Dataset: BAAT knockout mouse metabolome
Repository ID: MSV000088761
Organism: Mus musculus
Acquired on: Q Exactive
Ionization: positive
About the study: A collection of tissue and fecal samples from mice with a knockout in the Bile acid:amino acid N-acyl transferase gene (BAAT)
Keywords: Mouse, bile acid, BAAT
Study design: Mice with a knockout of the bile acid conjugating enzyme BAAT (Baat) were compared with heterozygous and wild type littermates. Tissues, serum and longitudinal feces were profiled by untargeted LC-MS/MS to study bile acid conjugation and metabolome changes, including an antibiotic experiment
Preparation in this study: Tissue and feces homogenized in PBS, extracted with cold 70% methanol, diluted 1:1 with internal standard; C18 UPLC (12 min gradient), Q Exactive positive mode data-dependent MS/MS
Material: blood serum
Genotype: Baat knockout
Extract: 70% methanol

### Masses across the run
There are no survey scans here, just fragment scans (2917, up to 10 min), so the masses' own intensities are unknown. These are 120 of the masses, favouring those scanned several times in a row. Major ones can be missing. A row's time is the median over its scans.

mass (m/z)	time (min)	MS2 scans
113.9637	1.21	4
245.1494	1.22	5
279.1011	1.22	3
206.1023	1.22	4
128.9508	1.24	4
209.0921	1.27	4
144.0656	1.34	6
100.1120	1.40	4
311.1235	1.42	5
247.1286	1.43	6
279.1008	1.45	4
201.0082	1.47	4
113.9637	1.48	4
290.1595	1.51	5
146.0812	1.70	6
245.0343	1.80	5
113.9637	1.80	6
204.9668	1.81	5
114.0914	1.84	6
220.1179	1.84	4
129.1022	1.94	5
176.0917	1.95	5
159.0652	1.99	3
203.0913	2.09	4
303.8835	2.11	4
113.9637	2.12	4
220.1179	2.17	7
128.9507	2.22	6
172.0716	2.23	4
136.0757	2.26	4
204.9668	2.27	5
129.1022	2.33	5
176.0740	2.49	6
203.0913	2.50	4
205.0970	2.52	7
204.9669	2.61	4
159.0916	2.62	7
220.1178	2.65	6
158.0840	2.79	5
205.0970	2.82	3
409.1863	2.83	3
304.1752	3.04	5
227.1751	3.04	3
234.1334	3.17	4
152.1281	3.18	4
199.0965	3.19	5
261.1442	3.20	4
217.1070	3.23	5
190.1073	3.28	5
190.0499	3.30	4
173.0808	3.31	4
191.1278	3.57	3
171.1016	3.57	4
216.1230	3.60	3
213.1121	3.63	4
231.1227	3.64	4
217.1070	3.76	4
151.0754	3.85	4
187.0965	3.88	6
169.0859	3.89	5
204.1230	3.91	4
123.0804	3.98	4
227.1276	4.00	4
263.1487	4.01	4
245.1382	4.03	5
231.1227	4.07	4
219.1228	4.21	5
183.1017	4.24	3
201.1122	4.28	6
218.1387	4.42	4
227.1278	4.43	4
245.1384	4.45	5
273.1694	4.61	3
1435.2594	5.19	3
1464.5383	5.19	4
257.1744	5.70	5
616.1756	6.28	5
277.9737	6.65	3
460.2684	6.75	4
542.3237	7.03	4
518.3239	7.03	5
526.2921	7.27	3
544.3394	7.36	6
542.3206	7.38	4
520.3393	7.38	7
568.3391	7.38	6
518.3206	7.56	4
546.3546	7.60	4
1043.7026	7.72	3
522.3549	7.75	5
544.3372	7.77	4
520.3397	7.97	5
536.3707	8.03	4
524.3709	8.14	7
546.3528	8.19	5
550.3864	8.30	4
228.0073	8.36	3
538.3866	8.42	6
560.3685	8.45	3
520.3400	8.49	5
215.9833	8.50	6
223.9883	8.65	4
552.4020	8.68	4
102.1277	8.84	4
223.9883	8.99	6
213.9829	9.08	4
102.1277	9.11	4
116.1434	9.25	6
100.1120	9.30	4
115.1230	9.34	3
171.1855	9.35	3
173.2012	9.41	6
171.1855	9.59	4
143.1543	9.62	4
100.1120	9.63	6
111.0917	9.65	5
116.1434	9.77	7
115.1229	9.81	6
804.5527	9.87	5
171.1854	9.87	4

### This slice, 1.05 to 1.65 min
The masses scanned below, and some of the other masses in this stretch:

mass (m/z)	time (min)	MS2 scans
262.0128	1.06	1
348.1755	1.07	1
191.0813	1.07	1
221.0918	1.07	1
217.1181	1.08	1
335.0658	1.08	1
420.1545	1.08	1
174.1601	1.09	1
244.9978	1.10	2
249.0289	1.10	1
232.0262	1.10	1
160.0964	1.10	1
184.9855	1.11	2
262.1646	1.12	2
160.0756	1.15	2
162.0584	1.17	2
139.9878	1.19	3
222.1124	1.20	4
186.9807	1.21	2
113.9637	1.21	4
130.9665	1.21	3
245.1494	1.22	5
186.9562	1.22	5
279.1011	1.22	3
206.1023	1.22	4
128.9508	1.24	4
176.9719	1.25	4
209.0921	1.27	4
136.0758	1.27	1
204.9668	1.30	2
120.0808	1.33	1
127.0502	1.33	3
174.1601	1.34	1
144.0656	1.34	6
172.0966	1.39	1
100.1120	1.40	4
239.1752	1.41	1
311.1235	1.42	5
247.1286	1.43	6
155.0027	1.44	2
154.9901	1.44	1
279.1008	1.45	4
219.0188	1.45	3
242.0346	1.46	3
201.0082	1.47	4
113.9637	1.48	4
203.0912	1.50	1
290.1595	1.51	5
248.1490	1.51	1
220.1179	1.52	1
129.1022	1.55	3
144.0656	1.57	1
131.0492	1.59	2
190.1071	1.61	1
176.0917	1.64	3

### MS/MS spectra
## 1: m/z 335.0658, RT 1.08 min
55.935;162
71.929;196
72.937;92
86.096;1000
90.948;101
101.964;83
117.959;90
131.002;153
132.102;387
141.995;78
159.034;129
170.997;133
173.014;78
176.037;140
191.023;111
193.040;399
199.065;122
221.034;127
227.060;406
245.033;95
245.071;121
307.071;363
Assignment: Losses from the precursor: CO to 307.071, C6H8O6 to 159.034. Small ions: 132.102 C6H14NO2+, 86.096 C5H12N+. Commonly read as 86.096 (leucine or isoleucine immonium), though other structures fit. No confident formula. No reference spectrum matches.

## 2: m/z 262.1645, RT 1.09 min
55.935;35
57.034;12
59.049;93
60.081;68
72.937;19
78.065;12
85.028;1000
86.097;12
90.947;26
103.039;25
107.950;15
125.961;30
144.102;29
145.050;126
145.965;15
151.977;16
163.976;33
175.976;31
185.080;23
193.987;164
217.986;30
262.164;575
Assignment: Lipid: CAR 5:0;O (C12H23NO5, [M+H]+). Only the carbons, unsaturation and extra oxygens of the chain are known.
Fragment ions: 59.049 C3H7O+ | 60.081 C3H10N+ | 85.028 C4H5O2+ | 145.050 C6H9O4+ | 262.164 precursor

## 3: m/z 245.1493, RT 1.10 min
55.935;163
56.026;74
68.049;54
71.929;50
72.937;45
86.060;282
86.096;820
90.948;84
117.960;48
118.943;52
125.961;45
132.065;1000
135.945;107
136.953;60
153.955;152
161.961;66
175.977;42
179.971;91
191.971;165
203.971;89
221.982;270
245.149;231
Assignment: Likely formula C11H20N2O4 ([M+H]+, ion C11H21N2O4+). (p = 1.00). Likely class: Carboxylic acids and derivatives.
Ranked candidates for C11H20N2O4 [M+H]+: CC(C)CC(N)C(=O)N1CC(O)CC1C(=O)O (47%) | isoleucyl-hydroxyproline, CCC(C)C(N)C(=O)N1CC(O)CC1C(=O)O (12%) | not listed (41%)
Fragment ions: 68.049 C4H6N+ | 86.060 C4H8NO+ | 86.096 C5H12N+ | 132.065 C5H10NO3+ | 245.149 precursor

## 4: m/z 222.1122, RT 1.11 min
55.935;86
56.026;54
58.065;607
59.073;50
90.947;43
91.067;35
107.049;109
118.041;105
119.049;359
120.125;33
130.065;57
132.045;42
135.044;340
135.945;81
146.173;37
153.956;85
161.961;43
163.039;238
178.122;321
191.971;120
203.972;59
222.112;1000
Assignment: Composition C12H16NO3+; not identified further. (p = 1.00).
Fragment ions: 58.065 C3H8N+ | 107.049 C7H7O+ | 118.041 C8H6O+• | 119.049 C8H7O+ | 130.065 C9H8N+ | 132.045 C8H6NO+ | 135.044 C8H7O2+ | 163.039 C9H7O3+ | 178.122 C11H16NO+ | 222.112 precursor

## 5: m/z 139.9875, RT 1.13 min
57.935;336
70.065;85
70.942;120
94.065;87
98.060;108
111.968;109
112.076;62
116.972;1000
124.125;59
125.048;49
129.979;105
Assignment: Likely inorganic or metal-containing ion. A better scan would help confirm this. (p = 0.78)

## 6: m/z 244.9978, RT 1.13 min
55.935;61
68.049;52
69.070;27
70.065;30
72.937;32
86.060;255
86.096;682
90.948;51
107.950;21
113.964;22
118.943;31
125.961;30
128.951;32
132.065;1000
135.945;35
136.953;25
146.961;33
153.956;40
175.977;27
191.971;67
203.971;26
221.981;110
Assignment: Likely inorganic or metal-containing ion. A better scan would help confirm this. (p = 0.78)

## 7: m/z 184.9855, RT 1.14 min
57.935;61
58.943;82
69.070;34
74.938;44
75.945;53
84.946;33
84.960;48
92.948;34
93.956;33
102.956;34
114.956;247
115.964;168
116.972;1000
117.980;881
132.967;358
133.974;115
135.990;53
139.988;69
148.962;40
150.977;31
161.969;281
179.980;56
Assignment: Likely inorganic or metal-containing ion. (p = 0.80)

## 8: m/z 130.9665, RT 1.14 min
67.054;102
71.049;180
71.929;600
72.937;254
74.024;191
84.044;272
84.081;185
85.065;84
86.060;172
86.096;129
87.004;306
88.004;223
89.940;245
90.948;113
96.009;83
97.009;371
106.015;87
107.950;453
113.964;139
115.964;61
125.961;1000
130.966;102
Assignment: Probably not a sample metabolite as such: iron adduct ion, FeC2H5NO2+. (p = 0.97)

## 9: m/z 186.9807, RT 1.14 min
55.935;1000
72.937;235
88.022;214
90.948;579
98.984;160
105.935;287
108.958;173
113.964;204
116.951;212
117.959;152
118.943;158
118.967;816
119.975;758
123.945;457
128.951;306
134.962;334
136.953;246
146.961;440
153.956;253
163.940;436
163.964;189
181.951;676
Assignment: Likely inorganic or metal-containing ion. (p = 0.80)

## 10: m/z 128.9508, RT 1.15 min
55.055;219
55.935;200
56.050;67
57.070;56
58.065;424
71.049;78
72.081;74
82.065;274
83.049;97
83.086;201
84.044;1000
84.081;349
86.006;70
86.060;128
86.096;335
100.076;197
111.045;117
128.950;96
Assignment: No confident formula. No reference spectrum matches.

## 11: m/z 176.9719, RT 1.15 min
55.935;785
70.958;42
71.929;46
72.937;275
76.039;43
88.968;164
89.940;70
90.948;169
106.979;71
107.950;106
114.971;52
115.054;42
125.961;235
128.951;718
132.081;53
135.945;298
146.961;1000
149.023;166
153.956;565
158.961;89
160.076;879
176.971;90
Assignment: Likely inorganic or metal-containing ion. (p = 0.80)

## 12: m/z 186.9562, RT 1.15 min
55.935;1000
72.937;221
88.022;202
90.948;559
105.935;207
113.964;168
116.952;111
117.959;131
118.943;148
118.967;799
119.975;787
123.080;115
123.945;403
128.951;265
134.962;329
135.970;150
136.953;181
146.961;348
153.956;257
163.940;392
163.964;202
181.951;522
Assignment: Likely inorganic or metal-containing ion. (p = 0.80)

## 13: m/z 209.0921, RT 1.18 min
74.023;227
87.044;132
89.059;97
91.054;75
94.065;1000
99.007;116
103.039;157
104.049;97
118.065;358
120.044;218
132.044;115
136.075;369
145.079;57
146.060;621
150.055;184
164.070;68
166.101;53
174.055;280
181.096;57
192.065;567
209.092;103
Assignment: Neutral formula C10H12N2O3 ([M+H]+); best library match Kynurenine, SMILES Nc1ccccc1C(=O)CC(N)C(=O)O. Regioisomers cannot be ruled out by MS2.
Fragment ions: 74.023 C2H4NO2+ | 94.065 C6H8N+ | 99.007 C4H3O3+ | 104.049 C7H6N+ | 118.065 C8H8N+ | 120.044 C7H6NO+ | 132.044 C8H6NO+ | 136.075 C8H10NO+ | 146.060 C9H8NO+ | 150.055 C8H8NO2+ | 164.070 C9H10NO2+ | 174.055 C10H8NO2+ | 192.065 C10H10NO3+ | 209.092 precursor

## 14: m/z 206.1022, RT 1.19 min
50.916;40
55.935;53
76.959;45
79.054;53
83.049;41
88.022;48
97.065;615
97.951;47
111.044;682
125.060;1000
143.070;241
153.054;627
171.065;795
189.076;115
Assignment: Likely formula C8H12O5 ([M+NH4]+, ion C8H16NO5+). (p = 0.98).
Fragment ions: 79.054 C6H7+ | 83.049 C5H7O+ | 97.065 C6H9O+ | 111.044 C6H7O2+ | 125.060 C7H9O2+ | 143.070 C7H11O3+ | 153.054 C8H9O3+ | 171.065 C8H11O4+ | 189.076 C8H13O5+

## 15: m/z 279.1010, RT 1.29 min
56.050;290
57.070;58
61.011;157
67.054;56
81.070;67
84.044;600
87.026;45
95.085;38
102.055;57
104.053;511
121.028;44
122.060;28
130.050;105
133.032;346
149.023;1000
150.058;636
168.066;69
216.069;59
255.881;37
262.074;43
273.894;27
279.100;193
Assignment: C10H18N2O5S, [M+H]+: gamma-Glutamylmethionine or an isomer (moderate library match). CSCCC(NC(=O)CCC(N)C(=O)O)C(=O)O.
Fragment ions: 56.050 C3H6N+ | 61.011 C2H5S+ | 84.044 C4H6NO+ | 87.026 C4H7S+ | 102.055 C4H8NO2+ | 104.053 C4H10NS+ | 122.060 C7H8NO+ | 130.050 C5H8NO3+ | 133.032 C5H9O2S+ | 149.023 C8H5O3+ | 150.058 C5H12NO2S+ | 168.066 C8H10NO3+ | 279.100 precursor

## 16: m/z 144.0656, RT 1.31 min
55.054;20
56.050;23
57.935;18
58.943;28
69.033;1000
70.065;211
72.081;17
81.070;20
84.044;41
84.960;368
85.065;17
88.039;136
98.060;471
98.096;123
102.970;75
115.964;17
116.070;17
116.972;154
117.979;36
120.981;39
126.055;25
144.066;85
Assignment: Composition C6H10NO3+; not identified further. (p = 1.00).
Ranked candidates for C6H9NO3 [M+H]+: 2-(2-methylprop-2-enoylamino)acetic acid, C=C(C)C(=O)NCC(=O)O (18%) | 2-Butenoylglycine, CC=CC(=O)NCC(=O)O (8%) | not listed (74%)
Fragment ions: 69.033 C4H5O+ | 70.065 C4H8N+ | 84.044 C4H6NO+ | 88.039 C3H6NO2+ | 98.060 C5H8NO+ | 144.066 precursor

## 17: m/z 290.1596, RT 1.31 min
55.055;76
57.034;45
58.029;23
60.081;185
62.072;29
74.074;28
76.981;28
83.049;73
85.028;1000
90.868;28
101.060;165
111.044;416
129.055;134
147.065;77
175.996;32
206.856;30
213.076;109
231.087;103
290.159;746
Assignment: Lipid CAR 6:1;O2 (C13H23NO6, [M+H]+), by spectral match. Only the carbons, unsaturation and extra oxygens of the chain are known.
Fragment ions: 55.055 C4H7+ | 57.034 C3H5O+ | 60.081 C3H10N+ | 83.049 C5H7O+ | 85.028 C4H5O2+ | 101.060 C5H9O2+ | 111.044 C6H7O2+ | 129.055 C6H9O3+ | 213.076 C10H13O5+ | 290.159 precursor

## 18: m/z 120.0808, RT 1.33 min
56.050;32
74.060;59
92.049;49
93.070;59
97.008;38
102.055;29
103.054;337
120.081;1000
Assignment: Composition C8H10N+; not identified further. (p = 1.00).
Fragment ions: 56.050 C3H6N+ | 92.049 C6H6N+ | 93.070 C7H9+ | 103.054 C8H7+ | 120.081 precursor

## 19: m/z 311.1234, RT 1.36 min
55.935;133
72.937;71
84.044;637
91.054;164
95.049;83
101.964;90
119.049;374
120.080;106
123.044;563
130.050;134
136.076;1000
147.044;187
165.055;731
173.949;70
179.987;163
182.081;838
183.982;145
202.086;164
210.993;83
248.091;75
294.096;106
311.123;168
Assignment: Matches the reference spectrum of Glutamyltyrosine. Formula C14H18N2O6, ion [M+H]+, structure NC(CCC(O)=NC(Cc1ccc(O)cc1)C(=O)O)C(=O)O. No standard was run, so an isomer is possible.
Fragment ions: 84.044 C4H6NO+ | 91.054 C7H7+ benzyl/tropylium | 95.049 C6H7O+ | 119.049 C8H7O+ | 123.044 C7H7O2+ | 130.050 C5H8NO3+ | 136.076 C8H10NO+ tyrosine immonium | 147.044 C9H7O2+ | 165.055 C9H9O3+ | 182.081 C9H12NO3+ | 202.086 C12H12NO2+ | 248.091 C13H14NO4+ | 294.096 C14H16NO6+ | 311.123 precursor

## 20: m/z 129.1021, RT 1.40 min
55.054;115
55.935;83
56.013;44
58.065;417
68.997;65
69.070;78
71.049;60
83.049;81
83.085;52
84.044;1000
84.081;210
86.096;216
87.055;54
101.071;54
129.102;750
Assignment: Composition C6H13N2O+; not identified further. (p = 0.99).
Fragment ions: 55.054 C4H7+ | 56.013 C2H2NO+ | 58.065 C3H8N+ | 69.070 C5H9+ | 71.049 C4H7O+ | 83.049 C5H7O+ | 84.044 C4H6NO+ | 84.081 C5H10N+ | 86.096 C5H12N+ | 87.055 C3H7N2O+ | 101.071 C4H9N2O+ | 129.102 precursor

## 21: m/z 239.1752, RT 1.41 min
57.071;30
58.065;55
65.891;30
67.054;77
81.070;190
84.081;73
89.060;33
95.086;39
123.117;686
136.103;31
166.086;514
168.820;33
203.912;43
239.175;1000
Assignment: Likely formula C13H22N2O2 ([M+H]+, ion C13H23N2O2+). (p = 0.98).
Ranked candidates for C13H22N2O2 [M+H]+: 1-(2,2,6,6-tetramethylpiperidin-4-yl)pyrrolidine-2,5-dione, CC1(C)CC(N2C(=O)CCC2=O)CC(C)(C)N1 (49%) | 1-(2,2,6,6-tetramethylpiperidin-4-yl)pyrrolidine-2,4-dione, CC1(C)CC(N2CC(=O)CC2=O)CC(C)(C)N1 (12%) | 3-(2,2,6,6-tetramethylpiperidin-4-yl)pyrrolidine-2,5-dione, CC1(C)CC(C2CC(=O)NC2=O)CC(C)(C)N1 (4%) | not listed (35%)
Fragment ions: 57.071 C4H9+ | 58.065 C3H8N+ | 67.054 C5H7+ | 81.070 C6H9+ | 84.081 C5H10N+ | 95.086 C7H11+ | 123.117 C9H15+ | 166.086 C9H12NO2+ | 239.175 precursor

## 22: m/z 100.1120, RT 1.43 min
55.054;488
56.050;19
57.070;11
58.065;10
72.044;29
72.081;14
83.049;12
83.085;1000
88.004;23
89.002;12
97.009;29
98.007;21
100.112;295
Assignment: Composition C6H14N+; not identified further. (p = 1.00).
Fragment ions: 55.054 C4H7+ | 83.085 C6H11+ | 100.112 precursor

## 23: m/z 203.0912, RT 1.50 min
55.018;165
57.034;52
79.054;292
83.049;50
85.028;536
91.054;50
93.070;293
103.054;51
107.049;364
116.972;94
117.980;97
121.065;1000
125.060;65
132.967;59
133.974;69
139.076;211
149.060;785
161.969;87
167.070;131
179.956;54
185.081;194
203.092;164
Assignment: Ion formula probably C9H15O5+. (p = 0.89).
Fragment ions: 55.018 C3H3O+ | 57.034 C3H5O+ | 79.054 C6H7+ | 83.049 C5H7O+ | 85.028 C4H5O2+ | 91.054 C7H7+ | 93.070 C7H9+ | 103.054 C8H7+ | 107.049 C7H7O+ | 121.065 C8H9O+ | 125.060 C7H9O2+ | 139.076 C8H11O2+ | 149.060 C9H9O2+ | 167.070 C9H11O3+ | 185.081 C9H13O4+ | 203.092 precursor

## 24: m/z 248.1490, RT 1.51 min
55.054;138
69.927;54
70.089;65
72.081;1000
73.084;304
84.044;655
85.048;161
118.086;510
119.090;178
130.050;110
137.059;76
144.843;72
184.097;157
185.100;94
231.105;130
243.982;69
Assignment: Likely formula C11H21NO5 ([M+H]+, ion C11H22NO5+). (p = 0.96).
Ranked candidates for C11H21NO5 [M+H]+: CC(C)C(NC(=O)C(O)C(C)(C)CO)C(=O)O (in silico) (11%) | not listed (89%)
Fragment ions: 55.054 C4H7+ | 72.081 C4H10N+ | 84.044 C4H6NO+ | 118.086 C5H12NO2+ | 130.050 C5H8NO3+ | 137.059 C8H9O2+ | 184.097 C9H14NO3+

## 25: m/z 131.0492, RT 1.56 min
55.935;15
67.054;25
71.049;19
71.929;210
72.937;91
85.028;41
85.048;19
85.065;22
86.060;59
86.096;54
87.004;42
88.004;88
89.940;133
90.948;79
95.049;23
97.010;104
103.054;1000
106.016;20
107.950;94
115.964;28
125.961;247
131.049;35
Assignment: Composition C9H7O+; not identified further. (p = 1.00).
Ranked candidates for C9H8O2 [M+H-H2O]+: Cinnamic acid, O=C(O)C=Cc1ccccc1 (37%) | not listed (63%)
Fragment ions: 103.054 C8H7+ | 131.049 precursor

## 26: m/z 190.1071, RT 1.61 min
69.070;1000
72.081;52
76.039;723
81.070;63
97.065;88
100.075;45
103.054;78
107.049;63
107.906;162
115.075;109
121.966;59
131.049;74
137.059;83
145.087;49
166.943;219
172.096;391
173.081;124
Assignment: Composition C8H16NO4+; not identified further. (p = 1.00).
Fragment ions: 69.070 C5H9+ | 72.081 C4H10N+ | 76.039 C2H6NO2+ | 81.070 C6H9+ | 97.065 C6H9O+ | 100.075 C5H10NO+ | 107.049 C7H7O+ | 115.075 C6H11O2+ | 137.059 C8H9O2+ | 172.096 C8H14NO3+ | 173.081 C8H13O4+

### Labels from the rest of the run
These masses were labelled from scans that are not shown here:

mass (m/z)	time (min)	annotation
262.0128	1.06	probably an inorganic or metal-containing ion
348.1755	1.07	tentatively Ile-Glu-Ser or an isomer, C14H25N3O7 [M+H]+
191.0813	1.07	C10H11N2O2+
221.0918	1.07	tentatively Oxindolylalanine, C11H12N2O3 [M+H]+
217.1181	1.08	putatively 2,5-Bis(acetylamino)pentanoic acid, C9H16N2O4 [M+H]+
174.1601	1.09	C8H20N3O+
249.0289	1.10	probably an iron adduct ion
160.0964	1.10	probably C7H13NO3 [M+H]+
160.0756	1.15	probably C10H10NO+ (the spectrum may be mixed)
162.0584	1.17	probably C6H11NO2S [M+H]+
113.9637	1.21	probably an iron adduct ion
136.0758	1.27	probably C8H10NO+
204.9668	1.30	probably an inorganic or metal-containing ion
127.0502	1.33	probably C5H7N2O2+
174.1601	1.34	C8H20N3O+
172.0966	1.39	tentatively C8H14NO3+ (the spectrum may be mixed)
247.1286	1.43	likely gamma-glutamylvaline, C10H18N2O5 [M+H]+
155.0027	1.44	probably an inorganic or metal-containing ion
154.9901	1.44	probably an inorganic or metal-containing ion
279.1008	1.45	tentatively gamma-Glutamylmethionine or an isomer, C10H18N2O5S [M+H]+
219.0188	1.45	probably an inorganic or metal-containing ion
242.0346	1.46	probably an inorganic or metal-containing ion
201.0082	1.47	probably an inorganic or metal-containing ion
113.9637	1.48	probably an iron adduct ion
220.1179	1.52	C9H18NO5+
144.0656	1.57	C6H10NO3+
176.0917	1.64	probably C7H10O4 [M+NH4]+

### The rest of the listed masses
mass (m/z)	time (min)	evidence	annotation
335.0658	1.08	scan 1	unknown
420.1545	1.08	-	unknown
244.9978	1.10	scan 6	probably an inorganic or metal-containing ion
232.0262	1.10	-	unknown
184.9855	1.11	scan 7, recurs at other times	probably an inorganic or metal-containing ion (perhaps background, or a peak's tail)
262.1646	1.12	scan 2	CAR 5:0;O, C12H23NO5 [M+H]+
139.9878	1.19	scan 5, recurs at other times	probably an inorganic or metal-containing ion (perhaps background, or a peak's tail)
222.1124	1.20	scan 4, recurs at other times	C12H16NO3+ (perhaps background, or a peak's tail)
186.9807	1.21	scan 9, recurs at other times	probably an inorganic or metal-containing ion (perhaps background, or a peak's tail)
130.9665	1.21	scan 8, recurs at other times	probably an iron adduct ion (perhaps background, or a peak's tail)
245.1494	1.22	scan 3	probably C11H20N2O4 [M+H]+
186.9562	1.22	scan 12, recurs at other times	probably an inorganic or metal-containing ion (perhaps background, or a peak's tail)
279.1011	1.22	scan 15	tentatively gamma-Glutamylmethionine or an isomer, C10H18N2O5S [M+H]+
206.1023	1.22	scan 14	probably C8H12O5 [M+NH4]+
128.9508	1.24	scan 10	unknown
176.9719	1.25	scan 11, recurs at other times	probably an inorganic or metal-containing ion (perhaps background, or a peak's tail)
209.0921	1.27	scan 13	putatively Kynurenine, C10H12N2O3 [M+H]+
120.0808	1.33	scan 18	C8H10N+
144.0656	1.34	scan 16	C6H10NO3+
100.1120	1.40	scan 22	C6H14N+
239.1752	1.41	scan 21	probably C13H22N2O2 [M+H]+
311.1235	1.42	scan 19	putatively Glutamyltyrosine, C14H18N2O6 [M+H]+
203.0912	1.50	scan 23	tentatively C9H15O5+
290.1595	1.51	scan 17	putatively CAR 6:1;O2, C13H23NO6 [M+H]+
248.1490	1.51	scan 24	probably C11H21NO5 [M+H]+
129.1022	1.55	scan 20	C6H13N2O+
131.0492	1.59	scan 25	C9H7O+
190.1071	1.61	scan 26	C8H16NO4+